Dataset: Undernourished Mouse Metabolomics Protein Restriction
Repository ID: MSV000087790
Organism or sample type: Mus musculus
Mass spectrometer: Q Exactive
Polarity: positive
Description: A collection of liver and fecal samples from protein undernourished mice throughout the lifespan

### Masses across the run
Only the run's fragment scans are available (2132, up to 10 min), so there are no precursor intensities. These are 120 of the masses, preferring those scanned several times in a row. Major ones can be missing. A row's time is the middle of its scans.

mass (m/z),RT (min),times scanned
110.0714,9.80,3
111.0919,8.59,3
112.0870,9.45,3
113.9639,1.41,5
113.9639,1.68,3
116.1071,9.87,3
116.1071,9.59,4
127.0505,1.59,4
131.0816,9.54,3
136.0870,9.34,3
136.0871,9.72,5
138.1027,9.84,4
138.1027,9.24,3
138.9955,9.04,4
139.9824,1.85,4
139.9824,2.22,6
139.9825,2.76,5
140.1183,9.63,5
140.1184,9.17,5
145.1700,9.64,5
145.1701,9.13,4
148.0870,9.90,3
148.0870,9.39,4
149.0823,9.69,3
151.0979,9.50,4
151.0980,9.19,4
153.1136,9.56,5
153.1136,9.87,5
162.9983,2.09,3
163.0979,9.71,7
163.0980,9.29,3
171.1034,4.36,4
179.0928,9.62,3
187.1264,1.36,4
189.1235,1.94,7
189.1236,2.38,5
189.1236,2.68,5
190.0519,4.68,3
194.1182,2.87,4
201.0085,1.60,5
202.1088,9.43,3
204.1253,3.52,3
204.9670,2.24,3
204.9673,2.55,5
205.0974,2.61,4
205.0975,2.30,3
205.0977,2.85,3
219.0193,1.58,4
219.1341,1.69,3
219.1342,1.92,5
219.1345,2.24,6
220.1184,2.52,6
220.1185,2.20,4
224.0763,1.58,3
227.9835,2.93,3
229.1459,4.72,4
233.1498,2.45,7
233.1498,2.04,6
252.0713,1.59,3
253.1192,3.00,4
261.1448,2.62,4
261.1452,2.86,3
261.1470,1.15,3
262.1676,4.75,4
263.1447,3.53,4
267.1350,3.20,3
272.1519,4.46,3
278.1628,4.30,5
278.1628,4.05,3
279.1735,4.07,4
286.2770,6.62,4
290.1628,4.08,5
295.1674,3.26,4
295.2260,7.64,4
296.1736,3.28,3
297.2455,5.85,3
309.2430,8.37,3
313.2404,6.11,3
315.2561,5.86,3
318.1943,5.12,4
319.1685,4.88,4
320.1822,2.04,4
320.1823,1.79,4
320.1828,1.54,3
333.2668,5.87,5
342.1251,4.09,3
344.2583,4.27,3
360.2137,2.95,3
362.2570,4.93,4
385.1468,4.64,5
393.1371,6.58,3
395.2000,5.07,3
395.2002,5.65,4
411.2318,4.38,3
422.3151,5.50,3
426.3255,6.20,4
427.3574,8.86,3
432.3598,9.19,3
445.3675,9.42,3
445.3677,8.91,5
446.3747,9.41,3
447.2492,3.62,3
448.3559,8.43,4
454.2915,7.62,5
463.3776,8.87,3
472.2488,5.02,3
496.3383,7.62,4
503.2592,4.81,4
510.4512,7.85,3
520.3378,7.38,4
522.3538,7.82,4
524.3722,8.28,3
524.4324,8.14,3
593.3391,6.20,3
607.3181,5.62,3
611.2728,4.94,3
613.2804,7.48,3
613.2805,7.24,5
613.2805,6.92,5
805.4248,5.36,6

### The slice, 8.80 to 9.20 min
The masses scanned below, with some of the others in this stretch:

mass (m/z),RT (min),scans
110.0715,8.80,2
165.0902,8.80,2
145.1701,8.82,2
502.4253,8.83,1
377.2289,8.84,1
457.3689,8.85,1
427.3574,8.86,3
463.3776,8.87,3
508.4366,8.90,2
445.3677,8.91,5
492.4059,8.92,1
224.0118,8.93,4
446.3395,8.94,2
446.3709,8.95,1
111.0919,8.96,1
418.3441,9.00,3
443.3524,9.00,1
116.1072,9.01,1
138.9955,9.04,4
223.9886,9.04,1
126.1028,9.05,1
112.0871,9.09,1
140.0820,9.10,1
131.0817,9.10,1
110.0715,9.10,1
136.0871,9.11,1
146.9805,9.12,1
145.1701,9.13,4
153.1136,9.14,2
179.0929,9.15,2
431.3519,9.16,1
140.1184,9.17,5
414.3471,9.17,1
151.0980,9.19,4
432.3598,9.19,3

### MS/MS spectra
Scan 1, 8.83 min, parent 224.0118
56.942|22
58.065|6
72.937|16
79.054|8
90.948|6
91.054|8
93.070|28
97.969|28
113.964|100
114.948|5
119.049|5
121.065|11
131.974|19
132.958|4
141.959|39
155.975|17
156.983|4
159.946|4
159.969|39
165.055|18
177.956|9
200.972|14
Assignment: Likely inorganic or metal-containing ion.

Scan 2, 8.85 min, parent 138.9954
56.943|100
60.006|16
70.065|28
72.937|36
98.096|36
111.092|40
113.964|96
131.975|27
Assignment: Likely inorganic or metal-containing ion.

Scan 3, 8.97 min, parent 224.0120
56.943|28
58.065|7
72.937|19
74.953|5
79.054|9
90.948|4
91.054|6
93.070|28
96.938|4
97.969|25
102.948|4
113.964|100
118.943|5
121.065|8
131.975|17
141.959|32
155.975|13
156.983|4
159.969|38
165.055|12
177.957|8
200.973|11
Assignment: Likely inorganic or metal-containing ion.

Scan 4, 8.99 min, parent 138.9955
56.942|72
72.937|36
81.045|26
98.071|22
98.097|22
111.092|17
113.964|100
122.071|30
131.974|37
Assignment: Likely inorganic or metal-containing ion.

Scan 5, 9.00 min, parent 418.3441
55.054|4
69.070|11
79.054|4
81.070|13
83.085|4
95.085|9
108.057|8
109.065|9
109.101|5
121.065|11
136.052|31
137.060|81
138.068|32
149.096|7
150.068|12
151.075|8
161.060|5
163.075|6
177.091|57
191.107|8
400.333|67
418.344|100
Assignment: Tentative composition C27H45O3+. The selected precursor is its M+1 isotope peak.

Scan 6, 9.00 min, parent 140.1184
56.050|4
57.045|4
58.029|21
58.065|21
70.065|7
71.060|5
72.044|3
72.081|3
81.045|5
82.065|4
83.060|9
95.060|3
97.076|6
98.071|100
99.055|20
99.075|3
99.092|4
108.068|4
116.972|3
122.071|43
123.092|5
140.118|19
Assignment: C7H14N3+; most likely C7H13N3 as [M+H]+. No structure assigned.
Peak formulas, by exact mass:
- 56.050 = C3H6N+
- 58.065 = C3H8N+
- 70.065 = C4H8N+
- 71.060 = C3H7N2+
- 81.045 = C4H5N2+
- 83.060 = C4H7N2+
- 97.076 = C5H9N2+
- 98.071 = C4H8N3+
- 123.092 = C7H11N2+
- 140.118 = C7H14N3+ (precursor)

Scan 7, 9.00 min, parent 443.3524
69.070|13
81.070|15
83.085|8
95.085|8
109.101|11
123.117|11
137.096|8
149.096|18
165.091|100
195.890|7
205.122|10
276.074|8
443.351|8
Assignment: Tentative composition C29H47O3+. A better scan would help confirm this.
Peak formulas, by exact mass:
- 69.070 = C5H9+
- 81.070 = C6H9+
- 83.085 = C6H11+
- 95.085 = C7H11+
- 109.101 = C8H13+
- 123.117 = C9H15+
- 137.096 = C9H13O+
- 149.096 = C10H13O+
- 165.091 = C10H13O2+
- 205.122 = C13H17O2+
- 443.351 = C29H47O3+ (precursor)

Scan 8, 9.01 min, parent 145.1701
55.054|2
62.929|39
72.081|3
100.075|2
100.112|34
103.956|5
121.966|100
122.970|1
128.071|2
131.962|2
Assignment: C8H21N2+; most likely C8H20N2 as [M+H]+. No structure assigned. Much of the strong signal is not assigned to this ion.

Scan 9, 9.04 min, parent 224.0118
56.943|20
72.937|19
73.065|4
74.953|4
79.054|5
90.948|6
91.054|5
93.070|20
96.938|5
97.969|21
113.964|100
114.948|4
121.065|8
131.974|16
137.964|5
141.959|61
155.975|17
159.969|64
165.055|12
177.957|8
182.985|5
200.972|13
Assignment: Likely inorganic or metal-containing ion.

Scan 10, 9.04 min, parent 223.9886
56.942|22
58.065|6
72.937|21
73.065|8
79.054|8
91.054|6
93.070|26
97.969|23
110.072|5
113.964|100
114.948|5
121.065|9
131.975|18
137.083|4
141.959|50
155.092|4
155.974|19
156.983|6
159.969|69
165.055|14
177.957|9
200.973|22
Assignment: Likely inorganic or metal-containing ion.

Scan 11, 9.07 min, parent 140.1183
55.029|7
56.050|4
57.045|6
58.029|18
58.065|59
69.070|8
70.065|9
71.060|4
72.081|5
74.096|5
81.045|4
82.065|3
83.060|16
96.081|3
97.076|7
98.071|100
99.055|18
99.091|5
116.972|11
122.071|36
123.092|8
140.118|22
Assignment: C7H14N3+; most likely C7H13N3 as [M+H]+. No structure assigned.
Peak formulas, by exact mass:
- 55.029 = C2H3N2+
- 56.050 = C3H6N+
- 57.045 = C2H5N2+
- 58.065 = C3H8N+
- 69.070 = C5H9+
- 70.065 = C4H8N+
- 71.060 = C3H7N2+
- 72.081 = C4H10N+
- 74.096 = C4H12N+
- 83.060 = C4H7N2+
- 97.076 = C5H9N2+
- 98.071 = C4H8N3+
- 99.091 = C5H11N2+
- 123.092 = C7H11N2+
- 140.118 = C7H14N3+ (precursor)

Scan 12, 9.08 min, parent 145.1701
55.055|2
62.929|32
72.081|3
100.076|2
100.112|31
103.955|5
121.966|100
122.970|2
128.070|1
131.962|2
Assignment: C8H21N2+; most likely C8H20N2 as [M+H]+. No structure assigned. Much of the strong signal is not assigned to this ion.

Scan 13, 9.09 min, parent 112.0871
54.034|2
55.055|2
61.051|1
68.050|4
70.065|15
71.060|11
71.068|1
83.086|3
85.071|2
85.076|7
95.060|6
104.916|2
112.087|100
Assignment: Composition C5H10N3+; not identified further. A better scan would help confirm this.
Peak formulas, by exact mass:
- 54.034 = C3H4N+
- 55.055 = C4H7+
- 68.050 = C4H6N+
- 70.065 = C4H8N+
- 71.060 = C3H7N2+
- 85.076 = C4H9N2+
- 95.060 = C5H7N2+
- 112.087 = C5H10N3+ (precursor)

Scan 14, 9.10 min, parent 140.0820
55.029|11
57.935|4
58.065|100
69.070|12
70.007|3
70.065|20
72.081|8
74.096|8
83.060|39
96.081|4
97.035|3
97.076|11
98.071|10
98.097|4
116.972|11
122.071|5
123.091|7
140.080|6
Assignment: C6H10N3O+; most likely C6H9N3O as [M+H]+. No structure assigned.
Peak formulas, by exact mass:
- 55.029 = C2H3N2+
- 58.065 = C3H8N+
- 69.070 = C5H9+
- 70.065 = C4H8N+
- 72.081 = C4H10N+
- 83.060 = C4H7N2+
- 97.076 = C5H9N2+
- 98.071 = C4H8N3+
- 122.071 = C6H8N3+

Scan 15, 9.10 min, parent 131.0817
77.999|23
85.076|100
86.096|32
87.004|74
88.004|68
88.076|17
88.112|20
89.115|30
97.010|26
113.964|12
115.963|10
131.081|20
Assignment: Composition C5H11N2O2+; not identified further. A better scan would help confirm this.

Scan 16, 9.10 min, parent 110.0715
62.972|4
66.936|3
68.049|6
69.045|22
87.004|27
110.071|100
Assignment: Composition C5H8N3+; not identified further.

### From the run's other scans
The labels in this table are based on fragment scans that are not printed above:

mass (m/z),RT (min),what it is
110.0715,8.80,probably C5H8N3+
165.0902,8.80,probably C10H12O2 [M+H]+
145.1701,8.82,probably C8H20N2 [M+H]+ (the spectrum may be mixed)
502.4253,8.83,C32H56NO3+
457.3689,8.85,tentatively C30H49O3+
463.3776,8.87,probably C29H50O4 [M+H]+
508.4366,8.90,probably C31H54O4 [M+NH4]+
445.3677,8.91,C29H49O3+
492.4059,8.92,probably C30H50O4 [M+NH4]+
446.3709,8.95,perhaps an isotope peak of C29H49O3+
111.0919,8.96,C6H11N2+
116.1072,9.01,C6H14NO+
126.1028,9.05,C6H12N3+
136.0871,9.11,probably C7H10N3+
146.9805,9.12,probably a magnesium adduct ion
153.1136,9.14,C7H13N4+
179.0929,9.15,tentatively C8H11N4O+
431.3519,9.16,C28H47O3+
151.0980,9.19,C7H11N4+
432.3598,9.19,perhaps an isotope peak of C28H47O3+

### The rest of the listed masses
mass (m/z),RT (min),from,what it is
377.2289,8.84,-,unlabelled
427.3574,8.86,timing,probably [M+H-2H2O]+ of the molecule that gives 463.3776 (C29H50O4)
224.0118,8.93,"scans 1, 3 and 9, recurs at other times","probably an inorganic or metal-containing ion (perhaps background, or a peak's tail)"
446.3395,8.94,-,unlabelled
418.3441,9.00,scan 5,perhaps an isotope peak of C27H45O3+
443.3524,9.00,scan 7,tentatively C29H47O3+
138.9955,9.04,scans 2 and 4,probably an inorganic or metal-containing ion
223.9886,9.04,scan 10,probably an inorganic or metal-containing ion
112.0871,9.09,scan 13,probably C5H10N3+
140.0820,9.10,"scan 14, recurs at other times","probably C6H9N3O [M+H]+ (perhaps background, or a peak's tail)"
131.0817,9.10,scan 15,probably C5H11N2O2+
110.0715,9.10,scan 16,probably C5H8N3+
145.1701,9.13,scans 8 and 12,probably C8H20N2 [M+H]+ (the spectrum may be mixed)
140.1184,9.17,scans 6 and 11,probably C7H13N3 [M+H]+
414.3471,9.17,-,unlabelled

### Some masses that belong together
- At 8.87 min, 2 masses probably come from one molecule, C29H50O4: 463.3776 [M+H]+ and 427.3574 [M+H-2H2O]+.